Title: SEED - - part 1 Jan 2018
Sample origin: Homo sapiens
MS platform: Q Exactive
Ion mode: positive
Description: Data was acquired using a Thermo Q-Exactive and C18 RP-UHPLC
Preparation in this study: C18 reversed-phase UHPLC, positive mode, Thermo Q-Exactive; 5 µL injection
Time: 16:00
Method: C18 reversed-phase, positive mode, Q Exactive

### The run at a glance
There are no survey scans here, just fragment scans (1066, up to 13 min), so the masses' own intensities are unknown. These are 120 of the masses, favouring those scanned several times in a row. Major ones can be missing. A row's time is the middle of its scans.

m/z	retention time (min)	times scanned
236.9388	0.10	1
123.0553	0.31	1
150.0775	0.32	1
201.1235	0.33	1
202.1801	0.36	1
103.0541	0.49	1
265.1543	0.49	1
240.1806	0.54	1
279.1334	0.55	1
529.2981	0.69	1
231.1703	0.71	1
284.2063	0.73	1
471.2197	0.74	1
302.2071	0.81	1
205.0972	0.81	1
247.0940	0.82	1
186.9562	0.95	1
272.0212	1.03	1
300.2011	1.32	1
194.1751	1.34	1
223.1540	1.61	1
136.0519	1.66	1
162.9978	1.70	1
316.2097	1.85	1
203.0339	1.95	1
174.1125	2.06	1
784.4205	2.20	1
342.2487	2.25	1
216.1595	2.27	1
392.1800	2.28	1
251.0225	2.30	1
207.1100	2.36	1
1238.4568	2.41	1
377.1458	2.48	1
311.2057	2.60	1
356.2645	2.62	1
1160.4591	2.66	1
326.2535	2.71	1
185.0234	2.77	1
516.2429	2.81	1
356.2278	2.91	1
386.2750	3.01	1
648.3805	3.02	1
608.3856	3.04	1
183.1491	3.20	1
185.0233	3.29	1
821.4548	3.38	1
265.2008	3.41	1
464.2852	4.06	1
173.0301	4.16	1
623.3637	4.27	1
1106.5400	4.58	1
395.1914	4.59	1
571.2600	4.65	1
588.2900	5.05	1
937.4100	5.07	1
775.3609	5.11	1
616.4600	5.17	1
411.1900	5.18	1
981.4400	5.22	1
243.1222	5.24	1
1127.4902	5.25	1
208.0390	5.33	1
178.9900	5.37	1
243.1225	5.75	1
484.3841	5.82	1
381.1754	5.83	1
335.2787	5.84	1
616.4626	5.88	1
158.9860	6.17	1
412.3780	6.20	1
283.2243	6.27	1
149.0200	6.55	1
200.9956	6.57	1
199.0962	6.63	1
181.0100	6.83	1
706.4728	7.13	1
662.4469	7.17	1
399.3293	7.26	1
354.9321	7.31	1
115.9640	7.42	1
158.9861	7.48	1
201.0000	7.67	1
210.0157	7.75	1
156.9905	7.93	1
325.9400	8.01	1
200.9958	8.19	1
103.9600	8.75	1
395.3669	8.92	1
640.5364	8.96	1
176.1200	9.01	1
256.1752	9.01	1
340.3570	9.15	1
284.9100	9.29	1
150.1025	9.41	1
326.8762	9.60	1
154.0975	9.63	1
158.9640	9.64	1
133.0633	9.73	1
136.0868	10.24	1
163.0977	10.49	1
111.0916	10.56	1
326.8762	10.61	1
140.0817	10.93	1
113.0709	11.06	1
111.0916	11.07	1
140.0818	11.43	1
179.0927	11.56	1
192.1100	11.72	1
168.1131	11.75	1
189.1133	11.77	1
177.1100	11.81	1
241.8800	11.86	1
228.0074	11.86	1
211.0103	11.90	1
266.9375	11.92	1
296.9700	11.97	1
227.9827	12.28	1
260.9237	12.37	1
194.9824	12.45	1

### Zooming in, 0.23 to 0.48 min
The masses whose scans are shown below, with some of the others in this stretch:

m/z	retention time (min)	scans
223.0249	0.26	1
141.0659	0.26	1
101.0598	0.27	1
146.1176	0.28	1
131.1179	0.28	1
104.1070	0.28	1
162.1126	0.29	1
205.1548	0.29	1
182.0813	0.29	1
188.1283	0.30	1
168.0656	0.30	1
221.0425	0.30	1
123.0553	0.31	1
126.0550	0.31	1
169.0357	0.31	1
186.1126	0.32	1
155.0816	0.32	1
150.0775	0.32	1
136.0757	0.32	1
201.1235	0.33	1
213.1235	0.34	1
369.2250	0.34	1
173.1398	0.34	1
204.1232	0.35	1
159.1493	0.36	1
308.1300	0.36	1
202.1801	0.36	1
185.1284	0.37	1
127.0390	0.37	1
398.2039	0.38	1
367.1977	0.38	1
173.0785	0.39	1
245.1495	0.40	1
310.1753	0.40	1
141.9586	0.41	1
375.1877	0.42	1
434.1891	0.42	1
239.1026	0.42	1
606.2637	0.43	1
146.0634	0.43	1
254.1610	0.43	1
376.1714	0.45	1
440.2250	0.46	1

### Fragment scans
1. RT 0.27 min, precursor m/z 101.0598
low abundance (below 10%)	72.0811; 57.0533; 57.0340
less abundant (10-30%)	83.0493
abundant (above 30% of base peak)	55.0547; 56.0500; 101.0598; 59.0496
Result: Ion C5H9O2+, likely [M+H]+ of C5H8O2; structure open. Confidence 0.98.
Peaks:
  101.0598 = C5H9O2+ (precursor)
  83.0493 = C5H7O+ loss of H2O
  59.0496 = C3H7O+ loss of C2H2O
  55.0547 = C4H7+ loss of CH2O2
Structure candidates for C5H8O2 [M+H]+, most likely first:
  5-valerolactone, O=C1CCCCO1 0.25
  4-pentenoic acid, C=CCCC(=O)O 0.05
  Gamma-Valerolactone, CC1CCC(=O)O1 0.05
  Glutaraldehyde, O=CCCCC=O 0.03
  not listed 0.62

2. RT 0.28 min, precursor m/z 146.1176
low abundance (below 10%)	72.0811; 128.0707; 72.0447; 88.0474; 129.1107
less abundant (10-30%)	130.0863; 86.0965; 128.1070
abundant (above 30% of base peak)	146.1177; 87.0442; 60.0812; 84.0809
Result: Ion formula C7H16NO2+; adduct and structure open. Confidence 1.00.
Peaks:
  146.1177 = C7H16NO2+ (precursor)
  130.0863 = C6H12NO2+ loss of CH4
  128.1070 = C7H14NO+ loss of H2O
  87.0442 = C4H7O2+ loss of C3H9N
  86.0965 = C5H12N+ loss of C2H4O2
  84.0809 = C5H10N+ loss of C2H6O2
  72.0811 = C4H10N+ loss of C3H6O2
  60.0812 = C3H10N+ loss of C4H6O2

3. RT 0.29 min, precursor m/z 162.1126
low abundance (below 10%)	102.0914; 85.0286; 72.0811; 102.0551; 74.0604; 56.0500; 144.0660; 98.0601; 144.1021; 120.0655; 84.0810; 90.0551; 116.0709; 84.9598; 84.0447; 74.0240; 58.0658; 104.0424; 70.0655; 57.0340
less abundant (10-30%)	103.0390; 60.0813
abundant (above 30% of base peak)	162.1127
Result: Ion formula C7H16NO3+; adduct and structure open. Confidence 1.00.
Peaks:
  162.1127 = C7H16NO3+ (precursor)
  144.1021 = C7H14NO2+ loss of H2O
  120.0655 = C4H10NO3+ loss of C3H6
  116.0709 = C5H10NO2+ loss of C2H6O
  103.0390 = C4H7O3+ loss of C3H9N
  102.0914 = C5H12NO+ loss of C2H4O2
  102.0551 = C4H8NO2+ loss of C3H8O
  98.0601 = C5H8NO+
  90.0551 = C3H8NO2+ loss of C4H8O
  85.0286 = C4H5O2+
  84.0810 = C5H10N+ loss of C2H6O3
  74.0604 = C3H8NO+ loss of C4H8O2
  72.0811 = C4H10N+ loss of C3H6O3
  60.0813 = C3H10N+
  56.0500 = C3H6N+

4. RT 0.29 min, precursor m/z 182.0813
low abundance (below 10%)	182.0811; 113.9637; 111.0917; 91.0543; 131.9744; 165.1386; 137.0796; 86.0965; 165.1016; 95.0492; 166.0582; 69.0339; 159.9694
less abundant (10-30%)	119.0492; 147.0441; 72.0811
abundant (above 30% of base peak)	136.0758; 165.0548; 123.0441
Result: Putatively Tyrosine (C9H11NO3, [M+H]+): NC(Cc1ccc(O)cc1)C(=O)O. Compound class: Organic acids and derivatives / Carboxylic acids and derivatives.
Peaks:
  182.0811 = C9H12NO3+ (precursor)
  165.0548 = C9H9O3+ loss of NH3
  147.0441 = C9H7O2+ loss of H2O + NH3
  136.0758 = C8H10NO+ loss of CH2O2
  123.0441 = C7H7O2+ loss of C2H5NO
  119.0492 = C8H7O+ loss of CH5NO2
  95.0492 = C6H7O+ loss of C3H5NO2
  91.0543 = C7H7+ loss of C2H5NO3

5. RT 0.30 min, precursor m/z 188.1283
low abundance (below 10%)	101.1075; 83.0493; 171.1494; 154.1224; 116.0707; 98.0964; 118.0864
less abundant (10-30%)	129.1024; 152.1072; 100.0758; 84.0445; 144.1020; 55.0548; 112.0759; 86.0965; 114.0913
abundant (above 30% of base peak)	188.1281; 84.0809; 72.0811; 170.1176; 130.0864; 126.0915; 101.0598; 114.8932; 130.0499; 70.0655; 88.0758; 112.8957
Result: Ion C9H18NO3+, likely [M+H]+ of C9H17NO3; structure open. Confidence 0.82.
Peaks:
  188.1281 = C9H18NO3+ (precursor)
  170.1176 = C9H16NO2+ loss of H2O
  152.1072 = C9H14NO+ loss of 2 H2O
  144.1020 = C7H14NO2+ loss of C2H4O
  130.0864 = C6H12NO2+ loss of C3H6O
  130.0499 = C5H8NO3+ loss of C4H10
  126.0915 = C7H12NO+ loss of C2H6O2
  118.0864 = C5H12NO2+ loss of C4H6O
  116.0707 = C5H10NO2+ loss of C4H8O
  114.0913 = C6H12NO+ loss of C3H6O2
  112.0759 = C6H10NO+ loss of C3H8O2
  101.0598 = C5H9O2+ loss of C4H9NO
  100.0758 = C5H10NO+ loss of C4H8O2
  98.0964 = C6H12N+ loss of C3H6O3
  88.0758 = C4H10NO+
  86.0965 = C5H12N+
  84.0809 = C5H10N+
  84.0445 = C4H6NO+
  83.0493 = C5H7O+
  72.0811 = C4H10N+
  70.0655 = C4H8N+
  55.0548 = C4H7+

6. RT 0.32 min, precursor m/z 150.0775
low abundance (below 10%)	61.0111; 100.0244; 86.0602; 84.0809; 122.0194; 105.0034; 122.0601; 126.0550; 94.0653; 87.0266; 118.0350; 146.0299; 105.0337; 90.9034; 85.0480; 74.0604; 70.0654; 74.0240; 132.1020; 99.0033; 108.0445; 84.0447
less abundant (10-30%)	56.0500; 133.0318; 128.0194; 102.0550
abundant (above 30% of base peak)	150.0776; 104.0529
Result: Best ion formula, uncertain: C6H8N5+.

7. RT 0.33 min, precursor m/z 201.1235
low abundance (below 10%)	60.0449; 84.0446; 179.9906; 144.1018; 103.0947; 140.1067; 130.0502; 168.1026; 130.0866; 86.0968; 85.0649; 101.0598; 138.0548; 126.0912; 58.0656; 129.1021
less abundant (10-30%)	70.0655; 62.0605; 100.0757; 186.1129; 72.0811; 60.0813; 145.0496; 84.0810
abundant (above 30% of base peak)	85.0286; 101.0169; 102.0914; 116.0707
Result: Ion C9H17N2O3+, likely [M+H]+ of C9H16N2O3; structure open. Confidence 0.71.
Peaks:
  144.1018 = C7H14NO2+ loss of C2H3NO
  140.1067 = C8H14NO+ loss of CH3NO2
  138.0548 = C7H8NO2+
  130.0866 = C6H12NO2+ loss of C3H5NO
  130.0502 = C5H8NO3+ loss of C4H9N
  126.0912 = C7H12NO+ loss of C2H5NO2
  116.0707 = C5H10NO2+ loss of C4H7NO
  102.0914 = C5H12NO+ loss of C4H5NO2
  101.0598 = C5H9O2+
  100.0757 = C5H10NO+
  86.0968 = C5H12N+
  85.0649 = C5H9O+
  85.0286 = C4H5O2+
  84.0810 = C5H10N+
  84.0446 = C4H6NO+
  72.0811 = C4H10N+
  70.0655 = C4H8N+
  62.0605 = C2H8NO+
  60.0813 = C3H10N+
  60.0449 = C2H6NO+
  58.0656 = C3H8N+

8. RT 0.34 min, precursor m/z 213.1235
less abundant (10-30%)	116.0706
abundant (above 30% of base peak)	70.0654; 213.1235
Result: Likely Pro-Pro, O=C(O)C1CCCN1C(=O)C1CCCN1 or a close isomer (C10H16N2O3, [M+H]+). Confidence 0.74. Likely class: Carboxylic acids and derivatives.
Peaks:
  213.1235 = C10H17N2O3+ (precursor)
  116.0706 = C5H10NO2+ loss of C5H7NO
  70.0654 = C4H8N+

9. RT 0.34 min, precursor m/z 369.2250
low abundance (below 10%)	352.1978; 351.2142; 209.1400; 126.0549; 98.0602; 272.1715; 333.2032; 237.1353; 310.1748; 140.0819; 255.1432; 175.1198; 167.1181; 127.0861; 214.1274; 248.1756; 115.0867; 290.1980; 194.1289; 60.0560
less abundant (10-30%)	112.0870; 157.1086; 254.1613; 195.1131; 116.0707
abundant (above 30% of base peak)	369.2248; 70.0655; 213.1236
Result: Likely H-arg-pro-pro-oh sulfate salt, NC(N)=NCCCC(N)C(=O)N1CCCC1C(=O)N1CCCC1C(=O)O or a close isomer (C16H28N6O4, [M+H]+). Confidence 0.76. Likely class: Polypeptides.
Peaks:
  369.2248 = C16H29N6O4+ (precursor)
  352.1978 = C16H26N5O4+ loss of NH3
  351.2142 = C16H27N6O3+ loss of H2O
  333.2032 = C16H25N6O2+ loss of 2 H2O
  290.1980 = C15H24N5O+ loss of CH5NO3
  272.1715 = C11H22N5O3+ loss of C5H7NO
  254.1613 = C11H20N5O2+
  248.1756 = C14H22N3O+
  237.1353 = C11H17N4O2+
  213.1236 = C10H17N2O3+
  209.1400 = C10H17N4O+
  195.1131 = C10H15N2O2+
  194.1289 = C10H16N3O+
  175.1198 = C6H15N4O2+
  167.1181 = C9H15N2O+
  157.1086 = C6H13N4O+
  140.0819 = C6H10N3O+
  127.0861 = C6H11N2O+
  126.0549 = C6H8NO2+
  116.0707 = C5H10NO2+
  115.0867 = C5H11N2O+
  112.0870 = C5H10N3+
  98.0602 = C5H8NO+
  70.0655 = C4H8N+

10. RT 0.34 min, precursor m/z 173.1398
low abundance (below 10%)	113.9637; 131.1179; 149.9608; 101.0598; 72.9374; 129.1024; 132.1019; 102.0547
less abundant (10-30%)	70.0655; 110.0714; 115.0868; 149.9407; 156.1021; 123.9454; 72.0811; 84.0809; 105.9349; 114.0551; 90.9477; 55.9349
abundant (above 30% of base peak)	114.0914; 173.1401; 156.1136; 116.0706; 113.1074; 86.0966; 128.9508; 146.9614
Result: Tentatively Acetylagmatine, CC(=O)NCCCCNC(=N)N or a related isomer (C7H16N4O, [M+H]+). Confidence 0.52.
Peaks:
  173.1401 = C7H17N4O+ (precursor)
  156.1136 = C7H14N3O+ loss of NH3
  131.1179 = C6H15N2O+ loss of CH2N2
  129.1024 = C6H13N2O+ loss of CH4N2
  115.0868 = C5H11N2O+ loss of C2H6N2
  114.0914 = C6H12NO+ loss of CH5N3
  113.1074 = C6H13N2+ loss of CH4N2O
  110.0714 = C5H8N3+
  86.0966 = C5H12N+ loss of C2H5N3O
  84.0809 = C5H10N+ loss of C2H7N3O
  72.0811 = C4H10N+
  70.0655 = C4H8N+
Structure candidates for C7H16N4O [M+H]+, most likely first:
  Acetylagmatine, CC(=O)NCCCCNC(=N)N 0.38
  not listed 0.62

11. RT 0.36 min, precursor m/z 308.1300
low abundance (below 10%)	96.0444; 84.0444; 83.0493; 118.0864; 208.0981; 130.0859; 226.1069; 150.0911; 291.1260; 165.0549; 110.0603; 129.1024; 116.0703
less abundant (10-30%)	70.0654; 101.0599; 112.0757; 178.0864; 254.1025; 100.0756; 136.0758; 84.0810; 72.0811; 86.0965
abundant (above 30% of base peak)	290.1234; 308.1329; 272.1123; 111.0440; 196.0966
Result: Small ions: 136.0758 C8H10NO+, 118.0864 C5H12NO2+, 112.0757 C6H10NO+, 111.0440 C6H7O2+, 101.0599 C5H9O2+, 100.0756 C5H10NO+, 96.0444 C5H6NO+, 86.0965 C5H12N+, 84.0810 C5H10N+, 84.0444 C4H6NO+, 83.0493 C5H7O+, 72.0811 C4H10N+, 70.0654 C4H8N+.

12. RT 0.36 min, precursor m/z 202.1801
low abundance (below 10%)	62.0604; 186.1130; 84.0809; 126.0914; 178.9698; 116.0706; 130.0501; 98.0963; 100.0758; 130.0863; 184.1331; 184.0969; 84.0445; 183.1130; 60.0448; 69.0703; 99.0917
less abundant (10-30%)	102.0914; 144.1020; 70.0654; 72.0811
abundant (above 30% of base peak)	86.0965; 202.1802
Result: Ion C11H24NO2+, likely [M+H]+ of C11H23NO2; structure open. Confidence 0.72.
Peaks:
  202.1802 = C11H24NO2+ (precursor)
  144.1020 = C7H14NO2+ loss of C4H10
  130.0863 = C6H12NO2+ loss of C5H12
  116.0706 = C5H10NO2+ loss of C6H14
  102.0914 = C5H12NO+
  100.0758 = C5H10NO+
  98.0963 = C6H12N+
  86.0965 = C5H12N+
  84.0809 = C5H10N+
  72.0811 = C4H10N+
  70.0654 = C4H8N+
  62.0604 = C2H8NO+
Structure candidates for C11H23NO2 [M+H]+, most likely first:
  CCCCCC(CC)NC(C)C(=O)O 0.08
  4-methyl-2-(pentan-2-ylamino)pentanoic acid, CCCC(C)NC(CC(C)C)C(=O)O 0.03
  not listed 0.89

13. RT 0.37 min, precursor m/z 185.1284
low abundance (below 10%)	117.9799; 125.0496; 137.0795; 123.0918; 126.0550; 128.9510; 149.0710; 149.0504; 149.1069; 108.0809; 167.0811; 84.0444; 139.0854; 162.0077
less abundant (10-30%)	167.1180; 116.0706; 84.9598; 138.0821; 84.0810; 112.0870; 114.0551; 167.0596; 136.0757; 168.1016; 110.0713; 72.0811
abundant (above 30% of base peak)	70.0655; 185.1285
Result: Ion C9H17N2O2+, likely [M+H]+ of C9H16N2O2; structure open. Confidence 0.82.
Peaks:
  185.1285 = C9H17N2O2+ (precursor)
  168.1016 = C9H14NO2+ loss of NH3
  167.1180 = C9H15N2O+ loss of H2O
  149.1069 = C9H13N2+ loss of 2 H2O
  136.0757 = C8H10NO+
  126.0550 = C6H8NO2+ loss of C3H9N
  123.0918 = C7H11N2+ loss of C2H6O2
  116.0706 = C5H10NO2+ loss of C4H7N
  114.0551 = C5H8NO2+ loss of C4H9N
  108.0809 = C7H10N+ loss of C2H7NO2
  84.0810 = C5H10N+
  84.0444 = C4H6NO+
  72.0811 = C4H10N+
  70.0655 = C4H8N+

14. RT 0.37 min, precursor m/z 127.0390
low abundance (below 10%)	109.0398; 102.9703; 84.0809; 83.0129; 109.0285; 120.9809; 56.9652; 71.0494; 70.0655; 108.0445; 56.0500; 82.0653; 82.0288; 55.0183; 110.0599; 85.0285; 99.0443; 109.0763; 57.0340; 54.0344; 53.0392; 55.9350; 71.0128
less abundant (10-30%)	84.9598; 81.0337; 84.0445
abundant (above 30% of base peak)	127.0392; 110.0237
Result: Losses from the precursor: CH2O2 to 81.0337. Small ions: 109.0285 C6H5O2+, 83.0129 C4H3O2+, 81.0337 C5H5O+, 71.0494 C4H7O+.

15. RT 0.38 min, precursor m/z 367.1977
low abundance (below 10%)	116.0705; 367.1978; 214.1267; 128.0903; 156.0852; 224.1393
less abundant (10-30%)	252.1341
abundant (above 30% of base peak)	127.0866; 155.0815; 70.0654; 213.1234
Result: Tentatively NCC(=O)N1CCCC1C(=O)N1CCCC1C(=O)N1CCCC1C(=O)O or a related isomer (C17H26N4O5, [M+H]+). Confidence 0.65. Likely class: Polypeptides.
Peaks:
  367.1978 = C17H27N4O5+ (precursor)
  252.1341 = C12H18N3O3+
  213.1234 = C10H17N2O3+
  155.0815 = C7H11N2O2+
  127.0866 = C6H11N2O+
  116.0705 = C5H10NO2+
  70.0654 = C4H8N+

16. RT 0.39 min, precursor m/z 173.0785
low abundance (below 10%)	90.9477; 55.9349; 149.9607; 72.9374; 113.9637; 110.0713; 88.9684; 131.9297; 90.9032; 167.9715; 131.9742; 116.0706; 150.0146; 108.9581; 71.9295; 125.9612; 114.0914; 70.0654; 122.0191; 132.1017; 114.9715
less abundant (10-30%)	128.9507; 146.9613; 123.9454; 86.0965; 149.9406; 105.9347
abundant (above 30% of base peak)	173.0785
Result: Likely inorganic or metal-containing ion. This scan alone may not settle the call. Confidence 0.78.

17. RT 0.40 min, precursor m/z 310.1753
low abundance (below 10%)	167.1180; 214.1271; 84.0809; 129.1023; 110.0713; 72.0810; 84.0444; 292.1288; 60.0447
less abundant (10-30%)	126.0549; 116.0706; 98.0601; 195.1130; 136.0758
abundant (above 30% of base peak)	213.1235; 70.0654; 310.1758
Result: Likely Pro-Pro-Pro, O=C(O)C1CCCN1C(=O)C1CCCN1C(=O)C1CCCN1 or a close isomer (C15H23N3O4, [M+H]+). Confidence 0.78. Likely class: Polypeptides.
Peaks:
  310.1758 = C15H24N3O4+ (precursor)
  213.1235 = C10H17N2O3+ loss of C5H7NO
  195.1130 = C10H15N2O2+
  167.1180 = C9H15N2O+
  136.0758 = C8H10NO+
  129.1023 = C6H13N2O+
  126.0549 = C6H8NO2+
  116.0706 = C5H10NO2+
  110.0713 = C5H8N3+
  98.0601 = C5H8NO+
  84.0809 = C5H10N+
  70.0654 = C4H8N+

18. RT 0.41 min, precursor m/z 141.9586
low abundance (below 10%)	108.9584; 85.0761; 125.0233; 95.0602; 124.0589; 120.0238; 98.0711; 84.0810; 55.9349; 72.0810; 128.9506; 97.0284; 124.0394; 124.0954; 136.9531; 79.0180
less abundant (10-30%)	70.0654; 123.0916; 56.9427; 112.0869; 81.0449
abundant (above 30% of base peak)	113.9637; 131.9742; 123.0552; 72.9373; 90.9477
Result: Likely iron adduct ion: FeC3H4NO2+. Confidence 0.97.

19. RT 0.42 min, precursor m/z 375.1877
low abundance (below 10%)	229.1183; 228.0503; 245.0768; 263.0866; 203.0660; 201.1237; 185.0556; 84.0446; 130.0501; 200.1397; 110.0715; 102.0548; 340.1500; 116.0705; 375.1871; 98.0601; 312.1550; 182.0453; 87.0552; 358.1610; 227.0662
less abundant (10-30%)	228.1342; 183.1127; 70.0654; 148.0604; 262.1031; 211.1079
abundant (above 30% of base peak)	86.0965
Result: Ion C15H27N4O7+, likely [M+H]+ of C15H26N4O7; structure open. Confidence 0.98. Likely class: Polypeptides.
Peaks:
  375.1871 = C15H27N4O7+ (precursor)
  263.0866 = C9H15N2O7+
  262.1031 = C9H16N3O6+
  245.0768 = C9H13N2O6+
  229.1183 = C10H17N2O4+
  228.1342 = C10H18N3O3+
  228.0503 = C9H10NO6+
  211.1079 = C10H15N2O3+
  203.0660 = C7H11N2O5+
  201.1237 = C9H17N2O3+
  200.1397 = C9H18N3O2+
  185.0556 = C7H9N2O4+
  183.1127 = C9H15N2O2+
  148.0604 = C5H10NO4+
  130.0501 = C5H8NO3+
  110.0715 = C5H8N3+
  102.0548 = C4H8NO2+
  86.0965 = C5H12N+
  84.0446 = C4H6NO+
  70.0654 = C4H8N+
Structure candidates for C15H26N4O7 [M+H]+, most likely first:
  Leu-Asn-Glu, CC(C)CC(N)C(=O)NC(CC(N)=O)C(=O)NC(CCC(=O)O)C(=O)O 0.27
  Ile-Asn-Glu, CCC(C)C(N)C(=O)NC(CC(N)=O)C(=O)NC(CCC(=O)O)C(=O)O 0.06
  not listed 0.67

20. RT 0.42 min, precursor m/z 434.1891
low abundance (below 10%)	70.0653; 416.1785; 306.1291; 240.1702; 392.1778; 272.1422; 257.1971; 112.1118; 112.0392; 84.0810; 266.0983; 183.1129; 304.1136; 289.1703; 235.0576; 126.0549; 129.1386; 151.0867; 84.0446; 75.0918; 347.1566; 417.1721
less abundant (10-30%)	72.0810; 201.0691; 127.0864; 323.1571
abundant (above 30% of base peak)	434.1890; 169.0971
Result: Ion C17H32N5O4S2+, likely [M+H]+ of C17H31N5O4S2; structure open. Confidence 0.86. Likely class: Carboxylic acids and derivatives.
Peaks:
  434.1890 = C17H32N5O4S2+ (precursor)
  416.1785 = C17H30N5O3S2+ loss of H2O
  392.1778 = C15H30N5O3S2+ loss of C2H2O
  323.1571 = C12H27N4O2S2+
  306.1291 = C12H24N3O2S2+
  304.1136 = C12H22N3O2S2+
  289.1703 = C12H25N4O2S+
  272.1422 = C12H22N3O2S+
  266.0983 = C9H20N3O2S2+
  257.1971 = C12H25N4O2+
  240.1702 = C12H22N3O2+
  183.1129 = C9H15N2O2+
  169.0971 = C8H13N2O2+
  151.0867 = C8H11N2O+
  129.1386 = C7H17N2+
  127.0864 = C6H11N2O+
  126.0549 = C6H8NO2+
  112.1118 = C7H14N+
  112.0392 = C5H6NO2+
  84.0810 = C5H10N+
  84.0446 = C4H6NO+
  75.0918 = C3H11N2+
  72.0810 = C4H10N+
  70.0653 = C4H8N+

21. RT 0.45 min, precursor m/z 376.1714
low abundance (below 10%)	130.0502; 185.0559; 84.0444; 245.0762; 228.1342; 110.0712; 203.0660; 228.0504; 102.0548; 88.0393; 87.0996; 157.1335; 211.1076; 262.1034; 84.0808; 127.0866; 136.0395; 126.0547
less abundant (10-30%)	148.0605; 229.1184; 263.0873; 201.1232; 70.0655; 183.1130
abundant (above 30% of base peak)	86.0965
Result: Tentatively Ile-Asp-Glu, CCC(C)C(N)C(=O)NC(CC(=O)O)C(=O)NC(CCC(=O)O)C(=O)O or a related isomer (C15H25N3O8, [M+H]+). Confidence 0.52. Likely class: Polypeptides.
Peaks:
  263.0873 = C9H15N2O7+
  245.0762 = C9H13N2O6+
  229.1184 = C10H17N2O4+
  228.1342 = C10H18N3O3+
  228.0504 = C9H10NO6+
  203.0660 = C7H11N2O5+
  201.1232 = C9H17N2O3+
  185.0559 = C7H9N2O4+
  183.1130 = C9H15N2O2+
  157.1335 = C8H17N2O+
  148.0605 = C5H10NO4+
  130.0502 = C5H8NO3+
  110.0712 = C5H8N3+
  102.0548 = C4H8NO2+
  88.0393 = C3H6NO2+
  86.0965 = C5H12N+
  84.0444 = C4H6NO+
  70.0655 = C4H8N+
Structure candidates for C15H25N3O8 [M+H]+, most likely first:
  Ile-Asp-Glu, CCC(C)C(N)C(=O)NC(CC(=O)O)C(=O)NC(CCC(=O)O)C(=O)O 0.38
  Leu-Asp-Glu, CC(C)CC(N)C(=O)NC(CC(=O)O)C(=O)NC(CCC(=O)O)C(=O)O 0.05
  not listed 0.57

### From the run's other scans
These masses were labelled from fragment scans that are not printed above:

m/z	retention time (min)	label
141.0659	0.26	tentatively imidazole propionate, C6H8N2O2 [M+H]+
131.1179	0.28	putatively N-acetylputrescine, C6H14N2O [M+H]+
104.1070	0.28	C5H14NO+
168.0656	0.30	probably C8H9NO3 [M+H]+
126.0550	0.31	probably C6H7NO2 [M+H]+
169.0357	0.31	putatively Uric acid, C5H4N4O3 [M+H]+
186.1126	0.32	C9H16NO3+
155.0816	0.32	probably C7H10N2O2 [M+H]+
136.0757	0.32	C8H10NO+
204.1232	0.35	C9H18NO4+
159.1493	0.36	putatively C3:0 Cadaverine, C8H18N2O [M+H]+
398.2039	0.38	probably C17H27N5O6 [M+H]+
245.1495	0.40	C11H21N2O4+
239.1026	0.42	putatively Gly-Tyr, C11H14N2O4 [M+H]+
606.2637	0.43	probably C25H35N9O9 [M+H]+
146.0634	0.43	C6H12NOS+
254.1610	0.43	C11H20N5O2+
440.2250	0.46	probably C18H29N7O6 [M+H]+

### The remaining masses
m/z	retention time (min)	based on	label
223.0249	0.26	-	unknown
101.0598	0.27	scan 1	probably C5H8O2 [M+H]+
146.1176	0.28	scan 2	C7H16NO2+
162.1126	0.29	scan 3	C7H16NO3+
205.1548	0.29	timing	probably [M+NH4]+ of the molecule that gives 188.1283 (C9H17NO3)
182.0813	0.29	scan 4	putatively Tyrosine, C9H11NO3 [M+H]+
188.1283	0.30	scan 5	probably C9H17NO3 [M+H]+
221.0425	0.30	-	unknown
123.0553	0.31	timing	probably [M+H-H2O]+ of the molecule that gives 141.0659 (tentatively imidazole propionate)
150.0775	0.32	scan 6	tentatively C6H8N5+
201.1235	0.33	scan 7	probably C9H16N2O3 [M+H]+
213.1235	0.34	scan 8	likely Pro-Pro or an isomer, C10H16N2O3 [M+H]+
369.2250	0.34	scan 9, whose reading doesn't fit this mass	unknown
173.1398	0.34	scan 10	tentatively Acetylagmatine or an isomer, C7H16N4O [M+H]+
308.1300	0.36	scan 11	unknown
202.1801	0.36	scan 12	probably C11H23NO2 [M+H]+
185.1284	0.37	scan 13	probably C9H16N2O2 [M+H]+
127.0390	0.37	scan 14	unknown
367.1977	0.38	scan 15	tentatively NCC(=O)N1CCCC1C(=O)N1CCCC1C(=O)N1CCCC1C(=O)O or an isomer, C17H26N4O5 [M+H]+
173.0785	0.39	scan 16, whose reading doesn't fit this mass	unknown
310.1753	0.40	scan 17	likely Pro-Pro-Pro or an isomer, C15H23N3O4 [M+H]+
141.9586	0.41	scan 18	probably an iron adduct ion
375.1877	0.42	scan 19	probably C15H26N4O7 [M+H]+
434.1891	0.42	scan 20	probably C17H31N5O4S2 [M+H]+
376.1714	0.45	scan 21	tentatively Ile-Asp-Glu or an isomer, C15H25N3O8 [M+H]+

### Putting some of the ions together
- At 0.26 min, 2 masses probably come from one molecule, tentatively imidazole propionate (C6H8N2O2): 141.0659 [M+H]+ and 123.0553 [M+H-H2O]+.
- At 0.30 min, 2 masses probably come from one molecule, C9H17NO3: 188.1283 [M+H]+ and 205.1548 [M+NH4]+.